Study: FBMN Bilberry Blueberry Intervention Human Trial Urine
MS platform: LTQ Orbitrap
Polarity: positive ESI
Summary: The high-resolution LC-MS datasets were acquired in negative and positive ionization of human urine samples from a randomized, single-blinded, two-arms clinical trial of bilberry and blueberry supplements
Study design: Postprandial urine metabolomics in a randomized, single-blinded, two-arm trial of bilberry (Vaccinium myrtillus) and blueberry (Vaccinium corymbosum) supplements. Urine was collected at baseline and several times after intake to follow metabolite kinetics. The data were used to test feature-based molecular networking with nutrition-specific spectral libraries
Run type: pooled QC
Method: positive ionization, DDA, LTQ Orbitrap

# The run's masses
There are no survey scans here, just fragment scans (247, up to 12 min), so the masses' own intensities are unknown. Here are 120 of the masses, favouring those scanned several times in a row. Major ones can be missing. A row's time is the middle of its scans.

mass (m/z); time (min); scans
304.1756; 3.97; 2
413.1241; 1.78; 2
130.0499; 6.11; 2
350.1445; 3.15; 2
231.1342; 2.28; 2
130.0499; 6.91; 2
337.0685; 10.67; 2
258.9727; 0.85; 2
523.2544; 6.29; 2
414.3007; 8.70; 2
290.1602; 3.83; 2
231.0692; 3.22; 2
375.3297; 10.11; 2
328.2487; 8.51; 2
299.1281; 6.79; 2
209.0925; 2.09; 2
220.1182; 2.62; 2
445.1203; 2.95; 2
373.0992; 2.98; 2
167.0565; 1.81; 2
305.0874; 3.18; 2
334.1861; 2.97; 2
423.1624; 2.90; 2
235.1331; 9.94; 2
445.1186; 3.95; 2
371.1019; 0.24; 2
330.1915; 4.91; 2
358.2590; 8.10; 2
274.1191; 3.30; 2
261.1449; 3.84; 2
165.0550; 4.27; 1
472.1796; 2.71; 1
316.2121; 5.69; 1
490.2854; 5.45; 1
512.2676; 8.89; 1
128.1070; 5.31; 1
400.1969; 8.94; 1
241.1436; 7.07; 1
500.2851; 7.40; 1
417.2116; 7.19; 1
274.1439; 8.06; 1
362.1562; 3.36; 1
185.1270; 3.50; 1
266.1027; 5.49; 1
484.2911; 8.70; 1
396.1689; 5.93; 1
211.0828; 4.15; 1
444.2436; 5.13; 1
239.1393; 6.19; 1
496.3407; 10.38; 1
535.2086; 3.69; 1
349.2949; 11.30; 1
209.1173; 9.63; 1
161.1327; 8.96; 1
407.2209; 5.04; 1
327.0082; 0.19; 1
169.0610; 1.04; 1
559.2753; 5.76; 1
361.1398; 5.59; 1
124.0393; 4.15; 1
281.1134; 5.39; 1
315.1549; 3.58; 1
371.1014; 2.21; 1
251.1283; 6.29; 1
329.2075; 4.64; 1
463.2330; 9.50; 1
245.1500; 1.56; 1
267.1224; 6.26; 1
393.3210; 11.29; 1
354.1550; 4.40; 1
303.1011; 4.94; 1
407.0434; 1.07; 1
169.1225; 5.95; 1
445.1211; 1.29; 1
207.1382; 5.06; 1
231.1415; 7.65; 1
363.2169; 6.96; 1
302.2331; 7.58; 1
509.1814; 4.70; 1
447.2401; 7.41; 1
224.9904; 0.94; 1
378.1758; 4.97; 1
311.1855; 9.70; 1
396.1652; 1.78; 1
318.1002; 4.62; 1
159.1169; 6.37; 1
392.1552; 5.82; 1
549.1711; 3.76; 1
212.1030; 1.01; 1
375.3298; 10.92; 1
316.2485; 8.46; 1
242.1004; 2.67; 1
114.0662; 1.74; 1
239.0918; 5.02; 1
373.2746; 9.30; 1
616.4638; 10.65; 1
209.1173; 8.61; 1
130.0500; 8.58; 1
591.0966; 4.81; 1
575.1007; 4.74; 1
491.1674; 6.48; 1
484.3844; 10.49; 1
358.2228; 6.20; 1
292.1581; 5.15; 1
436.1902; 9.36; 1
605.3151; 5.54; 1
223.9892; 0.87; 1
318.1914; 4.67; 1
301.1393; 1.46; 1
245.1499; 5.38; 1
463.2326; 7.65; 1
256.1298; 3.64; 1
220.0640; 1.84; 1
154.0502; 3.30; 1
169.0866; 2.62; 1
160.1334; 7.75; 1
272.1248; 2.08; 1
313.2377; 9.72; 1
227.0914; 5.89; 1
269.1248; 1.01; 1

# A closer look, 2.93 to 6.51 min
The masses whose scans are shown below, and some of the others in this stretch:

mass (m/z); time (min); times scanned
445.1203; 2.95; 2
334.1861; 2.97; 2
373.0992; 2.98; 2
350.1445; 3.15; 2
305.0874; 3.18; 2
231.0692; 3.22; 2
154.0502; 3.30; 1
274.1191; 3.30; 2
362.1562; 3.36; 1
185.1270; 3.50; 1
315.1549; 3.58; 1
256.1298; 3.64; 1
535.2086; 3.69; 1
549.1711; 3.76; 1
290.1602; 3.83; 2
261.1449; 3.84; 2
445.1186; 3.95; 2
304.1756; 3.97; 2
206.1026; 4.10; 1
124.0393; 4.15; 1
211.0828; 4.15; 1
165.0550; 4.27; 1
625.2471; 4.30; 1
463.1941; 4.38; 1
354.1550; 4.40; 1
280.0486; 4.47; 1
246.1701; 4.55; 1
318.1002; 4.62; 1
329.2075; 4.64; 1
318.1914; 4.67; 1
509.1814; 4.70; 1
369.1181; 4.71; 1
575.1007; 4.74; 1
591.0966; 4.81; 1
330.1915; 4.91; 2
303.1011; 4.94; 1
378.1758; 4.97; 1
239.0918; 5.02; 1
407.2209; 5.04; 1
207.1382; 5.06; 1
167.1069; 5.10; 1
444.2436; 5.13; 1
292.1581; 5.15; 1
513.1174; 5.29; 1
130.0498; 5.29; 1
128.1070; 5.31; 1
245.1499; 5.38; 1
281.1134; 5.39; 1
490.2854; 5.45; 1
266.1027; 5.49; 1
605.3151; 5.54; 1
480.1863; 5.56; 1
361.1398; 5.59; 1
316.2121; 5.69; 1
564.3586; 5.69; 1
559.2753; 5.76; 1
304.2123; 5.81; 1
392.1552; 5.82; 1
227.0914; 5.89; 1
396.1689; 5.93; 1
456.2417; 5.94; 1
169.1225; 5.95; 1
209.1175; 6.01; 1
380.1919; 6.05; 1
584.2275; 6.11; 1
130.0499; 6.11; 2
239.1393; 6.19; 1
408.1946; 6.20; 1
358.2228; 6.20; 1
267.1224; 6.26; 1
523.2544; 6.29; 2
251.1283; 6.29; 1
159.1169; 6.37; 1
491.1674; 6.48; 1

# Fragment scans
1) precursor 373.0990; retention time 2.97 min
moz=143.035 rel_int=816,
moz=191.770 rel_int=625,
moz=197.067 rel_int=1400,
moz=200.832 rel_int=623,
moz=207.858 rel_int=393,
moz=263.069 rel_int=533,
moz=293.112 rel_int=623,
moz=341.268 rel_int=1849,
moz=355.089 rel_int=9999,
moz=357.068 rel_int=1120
Mass differences fit H2O to 355.089, C6H8O6 to 197.067. Tentative formulas, best first: C13H17N4O9+, score 0.21. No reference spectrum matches.

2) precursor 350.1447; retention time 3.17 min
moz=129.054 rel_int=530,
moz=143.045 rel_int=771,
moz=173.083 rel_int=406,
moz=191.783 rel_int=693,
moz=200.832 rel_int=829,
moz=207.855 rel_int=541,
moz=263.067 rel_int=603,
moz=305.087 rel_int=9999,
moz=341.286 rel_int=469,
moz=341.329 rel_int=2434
Mass differences fit C2H7N to 305.087. No formula scored well. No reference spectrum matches.

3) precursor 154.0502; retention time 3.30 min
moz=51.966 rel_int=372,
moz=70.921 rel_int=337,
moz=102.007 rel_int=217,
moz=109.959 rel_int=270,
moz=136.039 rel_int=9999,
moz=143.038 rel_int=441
Tentative composition C7H8NO3+.
Peak formulas, by exact mass:
m/z 136.039 C7H6NO2+ loss of H2O
Ranked candidates for C7H7NO3 [M+H]+:
4-aminosalicylic acid, Nc1ccc(C(=O)O)c(O)c1 (0.15)
not listed (0.85)

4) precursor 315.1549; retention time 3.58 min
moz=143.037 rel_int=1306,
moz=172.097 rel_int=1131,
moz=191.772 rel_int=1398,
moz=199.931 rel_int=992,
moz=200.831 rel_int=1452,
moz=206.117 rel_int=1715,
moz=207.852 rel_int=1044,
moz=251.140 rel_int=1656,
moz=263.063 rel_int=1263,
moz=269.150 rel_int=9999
Ion formula C14H23N2O6+; adduct and structure open. Class: Carboxylic acids and derivatives.
Peak formulas, by exact mass:
m/z 172.097 C8H14NO3+
m/z 206.117 C12H16NO2+
m/z 269.150 C13H21N2O4+ loss of CH2O2

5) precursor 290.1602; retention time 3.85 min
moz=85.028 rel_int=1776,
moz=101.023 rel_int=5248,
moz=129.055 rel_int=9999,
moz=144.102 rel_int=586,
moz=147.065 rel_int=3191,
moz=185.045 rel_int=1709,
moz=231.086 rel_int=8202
Ion formula C13H24NO6+; adduct and structure open.
Peak formulas, by exact mass:
m/z 85.028 C4H5O2+
m/z 101.023 C4H5O3+
m/z 129.055 C6H9O3+
m/z 144.102 C7H14NO2+
m/z 147.065 C6H11O4+
m/z 231.086 C10H15O6+ loss of C3H9N

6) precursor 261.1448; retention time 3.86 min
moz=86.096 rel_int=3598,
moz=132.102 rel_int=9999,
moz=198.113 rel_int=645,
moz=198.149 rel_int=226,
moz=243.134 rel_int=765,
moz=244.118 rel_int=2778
C11H20N2O5, [M+H]+: gamma-Glutamylleucine or an isomer (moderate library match). CC(C)CC(NC(=O)CCC(N)C(=O)O)C(=O)O. Compound class: Organic acids and derivatives / Carboxylic acids and derivatives.
Peak formulas, by exact mass:
m/z 86.096 C5H12N+
m/z 132.102 C6H14NO2+
m/z 198.113 C10H16NO3+ loss of CH5NO2
m/z 243.134 C11H19N2O4+ loss of H2O
m/z 244.118 C11H18NO5+ loss of NH3

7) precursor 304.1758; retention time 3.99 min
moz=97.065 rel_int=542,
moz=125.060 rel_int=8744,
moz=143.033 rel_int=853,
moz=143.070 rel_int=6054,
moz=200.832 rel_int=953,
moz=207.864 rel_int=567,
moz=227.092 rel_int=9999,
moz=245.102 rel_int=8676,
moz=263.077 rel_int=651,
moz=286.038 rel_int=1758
Ion formula C14H26NO6+; adduct and structure open.
Peak formulas, by exact mass:
m/z 97.065 C6H9O+
m/z 125.060 C7H9O2+
m/z 143.033 C6H7O4+
m/z 143.070 C7H11O3+
m/z 227.092 C11H15O5+
m/z 245.102 C11H17O6+ loss of C3H9N

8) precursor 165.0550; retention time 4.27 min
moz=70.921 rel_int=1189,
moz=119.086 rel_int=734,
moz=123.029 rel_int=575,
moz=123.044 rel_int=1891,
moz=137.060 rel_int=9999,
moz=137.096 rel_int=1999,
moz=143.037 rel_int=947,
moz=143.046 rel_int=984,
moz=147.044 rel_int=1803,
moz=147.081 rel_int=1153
Tentative composition C9H9O3+. This scan alone may not settle the call.
Peak formulas, by exact mass:
m/z 123.044 C7H7O2+ loss of C2H2O
m/z 137.060 C8H9O2+ loss of CO
m/z 147.044 C9H7O2+ loss of H2O

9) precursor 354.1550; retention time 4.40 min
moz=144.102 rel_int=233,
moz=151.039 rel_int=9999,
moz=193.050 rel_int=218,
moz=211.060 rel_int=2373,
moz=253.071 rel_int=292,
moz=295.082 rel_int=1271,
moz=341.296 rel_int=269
Ion formula C17H24NO7+; adduct and structure open.
Peak formulas, by exact mass:
m/z 151.039 C8H7O3+
m/z 211.060 C10H11O5+
m/z 295.082 C14H15O7+ loss of C3H9N

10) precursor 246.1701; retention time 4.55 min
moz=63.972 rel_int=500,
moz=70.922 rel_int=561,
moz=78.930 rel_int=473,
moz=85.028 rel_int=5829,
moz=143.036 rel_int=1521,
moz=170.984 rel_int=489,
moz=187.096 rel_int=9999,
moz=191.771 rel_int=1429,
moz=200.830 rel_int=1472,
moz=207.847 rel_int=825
Ion formula C12H24NO4+; adduct and structure open.
Peak formulas, by exact mass:
m/z 85.028 C4H5O2+
m/z 187.096 C9H15O4+ loss of C3H9N

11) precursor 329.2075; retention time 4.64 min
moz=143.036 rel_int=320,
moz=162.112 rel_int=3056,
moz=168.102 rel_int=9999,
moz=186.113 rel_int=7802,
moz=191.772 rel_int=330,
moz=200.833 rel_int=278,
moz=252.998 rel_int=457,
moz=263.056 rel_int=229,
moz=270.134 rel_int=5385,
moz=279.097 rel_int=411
Tentative composition C16H29N2O5+.
Peak formulas, by exact mass:
m/z 162.112 C7H16NO3+
m/z 168.102 C9H14NO2+
m/z 186.113 C9H16NO3+
Ranked candidates for C16H28N2O5 [M+H]+:
C[N+](C)(C)CC(CC(=O)[O-])OC(=O)CCC(=O)N1CCCCC1 (in silico) (0.14)
not listed (0.86)

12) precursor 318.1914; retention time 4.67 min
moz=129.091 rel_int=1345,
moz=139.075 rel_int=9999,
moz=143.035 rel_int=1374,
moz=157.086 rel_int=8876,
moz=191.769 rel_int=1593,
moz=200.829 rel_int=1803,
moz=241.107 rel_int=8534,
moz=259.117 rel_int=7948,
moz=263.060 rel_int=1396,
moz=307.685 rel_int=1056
Ion formula C15H28NO6+; adduct and structure open. Class: Fatty Acyls.
Peak formulas, by exact mass:
m/z 129.091 C7H13O2+
m/z 139.075 C8H11O2+
m/z 157.086 C8H13O3+
m/z 241.107 C12H17O5+
m/z 259.117 C12H19O6+ loss of C3H9N

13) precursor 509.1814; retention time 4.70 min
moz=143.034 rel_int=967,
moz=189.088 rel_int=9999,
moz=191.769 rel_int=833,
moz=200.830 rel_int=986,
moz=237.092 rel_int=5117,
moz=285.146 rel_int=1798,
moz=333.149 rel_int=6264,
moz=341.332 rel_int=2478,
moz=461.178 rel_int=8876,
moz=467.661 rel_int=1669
Mass differences fit CH4S to 461.178, C6H8O6 to 333.149. No formula scored well. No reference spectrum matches.

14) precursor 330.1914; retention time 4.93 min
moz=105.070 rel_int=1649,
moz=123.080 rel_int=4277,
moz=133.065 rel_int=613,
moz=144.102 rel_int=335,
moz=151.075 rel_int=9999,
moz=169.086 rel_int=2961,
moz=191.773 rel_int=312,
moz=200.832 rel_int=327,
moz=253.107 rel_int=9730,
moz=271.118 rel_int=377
Ion formula C16H28NO6+; adduct and structure open. Class: Fatty Acyls.
Peak formulas, by exact mass:
m/z 105.070 C8H9+
m/z 123.080 C8H11O+
m/z 133.065 C9H9O+
m/z 151.075 C9H11O2+
m/z 169.086 C9H13O3+
m/z 253.107 C13H17O5+

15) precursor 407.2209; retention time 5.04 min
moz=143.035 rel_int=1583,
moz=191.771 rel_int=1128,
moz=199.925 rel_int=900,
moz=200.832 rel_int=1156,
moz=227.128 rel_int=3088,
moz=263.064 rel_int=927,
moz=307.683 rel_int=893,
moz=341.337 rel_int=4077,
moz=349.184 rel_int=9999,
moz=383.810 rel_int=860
Ion formula C18H35N2O6S+; adduct and structure open. This scan alone may not settle the call. Much of the strong signal is not assigned to this ion.

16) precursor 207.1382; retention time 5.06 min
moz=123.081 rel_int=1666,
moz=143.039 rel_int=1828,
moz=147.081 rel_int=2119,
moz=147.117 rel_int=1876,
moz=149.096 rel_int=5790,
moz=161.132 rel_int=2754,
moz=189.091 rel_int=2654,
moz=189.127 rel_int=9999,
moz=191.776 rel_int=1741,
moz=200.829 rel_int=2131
Ion formula C13H19O2+; adduct and structure open.
Peak formulas, by exact mass:
m/z 123.081 C8H11O+ loss of C5H8O
m/z 147.081 C10H11O+ loss of C3H8O
m/z 147.117 C11H15+ loss of C2H4O2
m/z 149.096 C10H13O+ loss of C3H6O
m/z 161.132 C12H17+ loss of CH2O2
m/z 189.127 C13H17O+ loss of H2O

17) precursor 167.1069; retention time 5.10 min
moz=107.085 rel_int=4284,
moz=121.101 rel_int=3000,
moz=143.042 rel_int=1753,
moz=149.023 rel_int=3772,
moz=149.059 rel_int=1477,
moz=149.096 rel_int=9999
C10H15O2+; most likely C10H14O2 as [M+H]+. No structure assigned.
Peak formulas, by exact mass:
m/z 107.085 C8H11+ loss of C2H4O2
m/z 121.101 C9H13+ loss of CH2O2
m/z 149.096 C10H13O+ loss of H2O

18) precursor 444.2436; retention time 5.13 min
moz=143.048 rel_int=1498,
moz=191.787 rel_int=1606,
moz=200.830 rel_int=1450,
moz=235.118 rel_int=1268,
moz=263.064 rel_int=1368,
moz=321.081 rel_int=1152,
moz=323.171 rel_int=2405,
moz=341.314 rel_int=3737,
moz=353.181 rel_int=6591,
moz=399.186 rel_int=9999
Mass differences fit C2H7N to 399.186, C3H9NO2 to 353.181. No formula scored well. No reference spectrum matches.

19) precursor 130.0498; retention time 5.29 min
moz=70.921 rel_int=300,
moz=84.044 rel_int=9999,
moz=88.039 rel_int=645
Ion formula C5H8NO3+; adduct and structure open.
Peak formulas, by exact mass:
m/z 84.044 C4H6NO+ loss of CH2O2
m/z 88.039 C3H6NO2+ loss of C2H2O
Ranked candidates for C5H7NO3 [M+H]+:
Pyroglutamic acid, O=C1CCC(C(=O)O)N1 (0.12)
4-hydroxy-2,3-dihydro-1H-pyrrole-2-carboxylic acid, O=C(O)C1CC(O)=CN1 (0.06)
not listed (0.82)

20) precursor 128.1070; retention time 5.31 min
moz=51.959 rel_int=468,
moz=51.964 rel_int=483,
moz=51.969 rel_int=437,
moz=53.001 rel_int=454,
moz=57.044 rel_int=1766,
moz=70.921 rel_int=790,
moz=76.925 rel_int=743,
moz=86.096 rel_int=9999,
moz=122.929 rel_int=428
C7H14NO+; most likely C7H13NO as [M+H]+. No structure assigned.
Peak formulas, by exact mass:
m/z 53.001 C3HO+
m/z 86.096 C5H12N+ loss of C2H2O
Ranked candidates for C7H13NO [M+H]+:
1-acetylpiperidine, CC(=O)N1CCCCC1 (0.39)
not listed (0.61)

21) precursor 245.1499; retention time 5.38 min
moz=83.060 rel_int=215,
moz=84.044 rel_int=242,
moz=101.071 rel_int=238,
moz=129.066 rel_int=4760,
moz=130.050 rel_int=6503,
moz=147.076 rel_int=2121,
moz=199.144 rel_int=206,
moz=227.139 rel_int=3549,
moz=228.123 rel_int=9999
C11H21N2O4+; most likely C11H20N2O4 as [M+H]+. No structure assigned. Class: Carboxylic acids and derivatives.
Peak formulas, by exact mass:
m/z 129.066 C5H9N2O2+
m/z 130.050 C5H8NO3+
m/z 147.076 C5H11N2O3+ loss of C6H10O
m/z 227.139 C11H19N2O3+ loss of H2O
m/z 228.123 C11H18NO4+ loss of NH3
Ranked candidates for C11H20N2O4 [M+H]+:
isocaproylglutamine, CC(C)CCC(=O)NC(CCC(N)=O)C(=O)O (0.08)
hexanoylglutamine, CCCCCC(=O)NC(CCC(N)=O)C(=O)O (0.07)
not listed (0.85)

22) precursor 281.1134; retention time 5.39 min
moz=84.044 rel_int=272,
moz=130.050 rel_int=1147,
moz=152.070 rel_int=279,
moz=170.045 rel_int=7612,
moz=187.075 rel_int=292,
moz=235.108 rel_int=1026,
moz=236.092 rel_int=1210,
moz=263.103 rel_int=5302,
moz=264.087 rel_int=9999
C13H17N2O5+; most likely C13H16N2O5 as [M+H]+. No structure assigned. Class: Carboxylic acids and derivatives.
Peak formulas, by exact mass:
m/z 130.050 C5H8NO3+
m/z 170.045 C7H8NO4+
m/z 235.108 C12H15N2O3+ loss of CH2O2
m/z 236.092 C12H14NO4+ loss of CH3NO
m/z 263.103 C13H15N2O4+ loss of H2O
m/z 264.087 C13H14NO5+ loss of NH3
Ranked candidates for C13H16N2O5 [M+H]+:
5-amino-5-oxo-2-[(2-phenoxyacetyl)amino]pentanoic acid, NC(=O)CCC(NC(=O)COc1ccccc1)C(=O)O (in silico) (0.22)
not listed (0.78)

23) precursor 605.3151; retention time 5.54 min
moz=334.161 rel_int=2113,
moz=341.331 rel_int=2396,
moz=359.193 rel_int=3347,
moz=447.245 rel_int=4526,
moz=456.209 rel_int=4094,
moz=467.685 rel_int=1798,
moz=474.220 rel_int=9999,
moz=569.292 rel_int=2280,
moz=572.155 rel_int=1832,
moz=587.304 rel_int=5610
Mass differences fit H2O to 587.304, 2 H2O to 569.292. No formula scored well. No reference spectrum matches.

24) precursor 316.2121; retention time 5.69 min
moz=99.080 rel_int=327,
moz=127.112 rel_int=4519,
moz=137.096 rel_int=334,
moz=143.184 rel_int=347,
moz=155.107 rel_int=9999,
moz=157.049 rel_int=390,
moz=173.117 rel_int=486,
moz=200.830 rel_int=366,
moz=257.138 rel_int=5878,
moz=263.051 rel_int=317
Ion formula C16H30NO5+; adduct and structure open.
Peak formulas, by exact mass:
m/z 127.112 C8H15O+
m/z 155.107 C9H15O2+
m/z 173.117 C9H17O3+
m/z 257.138 C13H21O5+ loss of C3H9N

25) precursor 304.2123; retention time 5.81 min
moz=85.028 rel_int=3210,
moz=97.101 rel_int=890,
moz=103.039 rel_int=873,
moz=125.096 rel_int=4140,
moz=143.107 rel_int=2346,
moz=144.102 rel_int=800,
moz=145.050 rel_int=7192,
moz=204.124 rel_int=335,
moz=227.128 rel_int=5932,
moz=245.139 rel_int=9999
Ion formula C15H30NO5+; adduct and structure open.
Peak formulas, by exact mass:
m/z 85.028 C4H5O2+
m/z 97.101 C7H13+
m/z 103.039 C4H7O3+
m/z 125.096 C8H13O+
m/z 143.107 C8H15O2+
m/z 144.102 C7H14NO2+
m/z 145.050 C6H9O4+
m/z 227.128 C12H19O4+
m/z 245.139 C12H21O5+ loss of C3H9N

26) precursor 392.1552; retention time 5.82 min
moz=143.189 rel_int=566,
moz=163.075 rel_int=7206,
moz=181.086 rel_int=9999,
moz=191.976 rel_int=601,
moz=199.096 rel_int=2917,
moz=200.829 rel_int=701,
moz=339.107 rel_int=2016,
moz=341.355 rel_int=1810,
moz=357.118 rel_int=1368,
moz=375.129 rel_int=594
C16H26NO10+; most likely C16H22O10 as [M+NH4]+. No structure assigned.
Peak formulas, by exact mass:
m/z 163.075 C10H11O2+
m/z 181.086 C10H13O3+
m/z 191.976 C4H2NO8+
m/z 199.096 C10H15O4+
m/z 339.107 C16H19O8+ loss of 2 H2O + NH3
m/z 357.118 C16H21O9+ loss of H2O + NH3

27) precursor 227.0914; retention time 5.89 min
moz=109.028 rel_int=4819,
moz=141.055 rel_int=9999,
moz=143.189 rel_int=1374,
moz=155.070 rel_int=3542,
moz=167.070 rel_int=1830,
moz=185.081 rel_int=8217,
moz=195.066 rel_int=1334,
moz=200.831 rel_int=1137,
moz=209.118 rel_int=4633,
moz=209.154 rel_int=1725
Ion formula C11H15O5+; adduct and structure open.
Peak formulas, by exact mass:
m/z 109.028 C6H5O2+
m/z 141.055 C7H9O3+ loss of C4H6O2
m/z 155.070 C8H11O3+ loss of C3H4O2
m/z 167.070 C9H11O3+ loss of C2H4O2
m/z 185.081 C9H13O4+ loss of C2H2O
Ranked candidates for C11H14O5 [M+H]+:
COC1=C2C(=O)C(C)COC2(C)OC(O)=C1 (0.11)
4-hydroxy-5-propionyl-1,3-di-o-methylpyrogallol, CCC(=O)c1cc(OC)c(O)c(OC)c1O (0.04)
not listed (0.85)

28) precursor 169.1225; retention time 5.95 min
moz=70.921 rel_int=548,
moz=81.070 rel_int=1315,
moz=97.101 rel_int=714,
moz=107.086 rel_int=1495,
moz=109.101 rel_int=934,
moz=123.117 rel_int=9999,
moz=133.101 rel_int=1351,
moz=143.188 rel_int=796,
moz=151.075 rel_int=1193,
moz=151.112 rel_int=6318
Ion formula C10H17O2+; adduct and structure open.
Peak formulas, by exact mass:
m/z 81.070 C6H9+ loss of C4H8O2
m/z 97.101 C7H13+ loss of C3H4O2
m/z 107.086 C8H11+ loss of C2H6O2
m/z 109.101 C8H13+ loss of C2H4O2
m/z 123.117 C9H15+ loss of CH2O2
m/z 133.101 C10H13+ loss of 2 H2O
m/z 151.112 C10H15O+ loss of H2O

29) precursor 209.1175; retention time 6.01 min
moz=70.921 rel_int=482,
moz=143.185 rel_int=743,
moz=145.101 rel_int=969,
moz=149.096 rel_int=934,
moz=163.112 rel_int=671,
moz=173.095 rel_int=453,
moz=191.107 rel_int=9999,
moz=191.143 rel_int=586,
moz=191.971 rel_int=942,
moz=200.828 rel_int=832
C12H17O3+; most likely C12H16O3 as [M+H]+. No structure assigned.
Peak formulas, by exact mass:
m/z 145.101 C11H13+ loss of CH2O2 + H2O
m/z 149.096 C10H13O+ loss of C2H4O2
m/z 163.112 C11H15O+ loss of CH2O2
m/z 173.095 C12H13O+ loss of 2 H2O
m/z 191.107 C12H15O2+ loss of H2O

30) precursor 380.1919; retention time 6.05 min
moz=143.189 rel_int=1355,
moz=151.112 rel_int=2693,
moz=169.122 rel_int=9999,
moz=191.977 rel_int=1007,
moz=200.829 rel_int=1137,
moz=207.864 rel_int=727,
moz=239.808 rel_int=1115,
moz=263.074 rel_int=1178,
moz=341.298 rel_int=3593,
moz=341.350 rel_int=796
No formula scored well. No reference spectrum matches.

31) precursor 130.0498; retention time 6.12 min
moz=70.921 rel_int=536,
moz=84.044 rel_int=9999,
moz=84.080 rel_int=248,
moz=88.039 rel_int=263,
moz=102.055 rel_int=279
Ion formula C5H8NO3+; adduct and structure open. Class: Carboxylic acids and derivatives.
Peak formulas, by exact mass:
m/z 84.044 C4H6NO+ loss of CH2O2

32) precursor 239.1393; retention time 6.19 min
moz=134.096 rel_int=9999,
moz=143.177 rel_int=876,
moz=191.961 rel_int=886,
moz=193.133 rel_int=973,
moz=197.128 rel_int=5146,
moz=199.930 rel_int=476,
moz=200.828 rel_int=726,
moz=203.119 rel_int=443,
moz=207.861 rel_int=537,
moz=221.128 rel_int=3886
C12H19N2O3+; most likely C12H18N2O3 as [M+H]+. No structure assigned. Class: Carboxylic acids and derivatives.
Peak formulas, by exact mass:
m/z 134.096 C9H12N+
m/z 193.133 C11H17N2O+ loss of CH2O2
m/z 197.128 C10H17N2O2+ loss of C2H2O
m/z 221.128 C12H17N2O2+ loss of H2O
Ranked candidates for C12H18N2O3 [M+H]+:
CC(=O)NC(CCCCn1cccc1)C(=O)O (in silico) (0.18)
not listed (0.82)

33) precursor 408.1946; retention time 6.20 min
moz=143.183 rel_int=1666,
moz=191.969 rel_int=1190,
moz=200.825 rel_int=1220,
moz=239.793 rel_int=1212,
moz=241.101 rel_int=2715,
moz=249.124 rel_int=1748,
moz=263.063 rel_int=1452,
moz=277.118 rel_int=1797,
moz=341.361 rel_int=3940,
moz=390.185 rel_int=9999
Tentative composition C20H30N3O4S+. Another ion of the same compound would help confirm this.
Peak formulas, by exact mass:
m/z 249.124 C13H17N2O3+
m/z 277.118 C14H17N2O4+
m/z 390.185 C20H28N3O3S+ loss of H2O

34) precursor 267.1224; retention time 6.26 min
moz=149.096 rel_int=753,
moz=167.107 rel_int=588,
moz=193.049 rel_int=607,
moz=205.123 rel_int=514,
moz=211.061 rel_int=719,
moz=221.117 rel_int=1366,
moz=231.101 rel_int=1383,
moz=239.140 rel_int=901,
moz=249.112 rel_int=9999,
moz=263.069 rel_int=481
C14H19O5+; most likely C14H18O5 as [M+H]+. No structure assigned.
Peak formulas, by exact mass:
m/z 149.096 C10H13O+
m/z 167.107 C10H15O2+
m/z 193.049 C10H9O4+ loss of C4H10O
m/z 205.123 C13H17O2+ loss of CH2O3
m/z 221.117 C13H17O3+ loss of CH2O2
m/z 231.101 C14H15O3+ loss of 2 H2O
m/z 249.112 C14H17O4+ loss of H2O

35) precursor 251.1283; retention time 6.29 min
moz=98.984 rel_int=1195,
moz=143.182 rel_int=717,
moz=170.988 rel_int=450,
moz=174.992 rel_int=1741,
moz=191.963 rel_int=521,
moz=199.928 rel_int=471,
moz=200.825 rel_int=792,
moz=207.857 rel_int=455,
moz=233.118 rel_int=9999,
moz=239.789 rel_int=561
Tentative composition C14H19O4+. Another ion of the same compound would help confirm this.
Peak formulas, by exact mass:
m/z 233.118 C14H17O3+ loss of H2O

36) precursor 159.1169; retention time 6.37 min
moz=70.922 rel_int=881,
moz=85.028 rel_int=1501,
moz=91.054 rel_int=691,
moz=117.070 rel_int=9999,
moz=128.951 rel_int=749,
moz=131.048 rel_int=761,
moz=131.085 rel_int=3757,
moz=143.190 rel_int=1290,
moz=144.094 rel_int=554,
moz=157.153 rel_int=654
Tentative composition C12H15+. This scan alone may not settle the call.
Peak formulas, by exact mass:
m/z 91.054 C7H7+ loss of C5H8
m/z 117.070 C9H9+ loss of C3H6
m/z 131.085 C10H11+ loss of C2H4

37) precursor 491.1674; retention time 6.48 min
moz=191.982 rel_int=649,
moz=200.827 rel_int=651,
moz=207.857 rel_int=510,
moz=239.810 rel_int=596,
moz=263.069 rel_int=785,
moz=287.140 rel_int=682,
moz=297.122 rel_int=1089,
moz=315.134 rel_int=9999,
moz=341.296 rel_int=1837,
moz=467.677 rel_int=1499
Tentative composition C26H28NaO8+.
Peak formulas, by exact mass:
m/z 263.069 C17H11O3+
m/z 287.140 C19H20NaO+
m/z 315.134 C20H20NaO2+

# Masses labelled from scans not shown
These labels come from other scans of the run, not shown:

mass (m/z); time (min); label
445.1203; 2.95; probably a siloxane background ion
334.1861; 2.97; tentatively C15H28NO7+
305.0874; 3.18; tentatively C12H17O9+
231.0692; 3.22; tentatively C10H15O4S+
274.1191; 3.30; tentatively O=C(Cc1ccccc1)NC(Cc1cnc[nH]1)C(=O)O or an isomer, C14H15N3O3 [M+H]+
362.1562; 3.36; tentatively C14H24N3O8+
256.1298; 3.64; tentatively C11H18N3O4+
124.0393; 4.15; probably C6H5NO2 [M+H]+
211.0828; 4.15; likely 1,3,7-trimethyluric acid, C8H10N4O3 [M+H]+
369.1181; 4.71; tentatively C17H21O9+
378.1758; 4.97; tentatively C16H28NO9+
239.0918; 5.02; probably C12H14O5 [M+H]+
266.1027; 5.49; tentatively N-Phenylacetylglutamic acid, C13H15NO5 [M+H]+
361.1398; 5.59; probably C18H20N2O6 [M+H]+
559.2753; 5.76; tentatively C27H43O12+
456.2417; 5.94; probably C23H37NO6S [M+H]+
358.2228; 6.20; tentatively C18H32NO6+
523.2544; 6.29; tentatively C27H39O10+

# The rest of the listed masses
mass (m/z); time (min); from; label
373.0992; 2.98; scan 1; not assigned
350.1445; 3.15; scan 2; not assigned
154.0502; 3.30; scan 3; tentatively C7H8NO3+
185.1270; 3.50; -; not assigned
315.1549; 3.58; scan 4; C14H23N2O6+
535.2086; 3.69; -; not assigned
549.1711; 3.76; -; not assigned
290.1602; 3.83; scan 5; C13H24NO6+
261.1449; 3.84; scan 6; tentatively gamma-Glutamylleucine or an isomer, C11H20N2O5 [M+H]+
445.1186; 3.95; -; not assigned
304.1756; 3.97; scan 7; C14H26NO6+
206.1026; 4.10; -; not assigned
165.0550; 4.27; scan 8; tentatively C9H9O3+
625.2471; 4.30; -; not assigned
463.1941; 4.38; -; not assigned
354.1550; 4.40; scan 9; C17H24NO7+
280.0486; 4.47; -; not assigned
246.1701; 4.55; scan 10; C12H24NO4+
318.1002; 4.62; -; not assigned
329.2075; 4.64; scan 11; tentatively C16H29N2O5+
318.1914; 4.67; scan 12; C15H28NO6+
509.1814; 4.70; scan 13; not assigned
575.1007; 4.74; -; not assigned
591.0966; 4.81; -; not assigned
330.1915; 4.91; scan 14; C16H28NO6+
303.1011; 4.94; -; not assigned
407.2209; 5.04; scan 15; probably C18H35N2O6S+ (the spectrum may be mixed)
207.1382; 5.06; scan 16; C13H19O2+
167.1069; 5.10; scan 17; probably C10H14O2 [M+H]+
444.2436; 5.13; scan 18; not assigned
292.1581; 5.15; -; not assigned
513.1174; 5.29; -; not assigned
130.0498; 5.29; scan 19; C5H8NO3+
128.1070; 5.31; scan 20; probably C7H13NO [M+H]+
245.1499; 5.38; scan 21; probably C11H20N2O4 [M+H]+
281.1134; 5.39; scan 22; probably C13H16N2O5 [M+H]+
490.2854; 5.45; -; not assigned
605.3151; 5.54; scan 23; not assigned
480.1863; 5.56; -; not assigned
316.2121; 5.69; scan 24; C16H30NO5+
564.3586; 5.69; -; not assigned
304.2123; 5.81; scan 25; C15H30NO5+
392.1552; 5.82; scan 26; probably C16H22O10 [M+NH4]+
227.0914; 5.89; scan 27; C11H15O5+
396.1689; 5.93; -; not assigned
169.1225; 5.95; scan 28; C10H17O2+
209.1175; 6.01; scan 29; probably C12H16O3 [M+H]+
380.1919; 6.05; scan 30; not assigned
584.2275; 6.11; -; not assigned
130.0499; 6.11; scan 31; C5H8NO3+
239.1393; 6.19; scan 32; probably C12H18N2O3 [M+H]+
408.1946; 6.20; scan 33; tentatively C20H30N3O4S+
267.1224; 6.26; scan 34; probably C14H18O5 [M+H]+
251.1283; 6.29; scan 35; tentatively C14H19O4+
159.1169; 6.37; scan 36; tentatively C12H15+
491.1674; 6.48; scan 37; tentatively C26H28NaO8+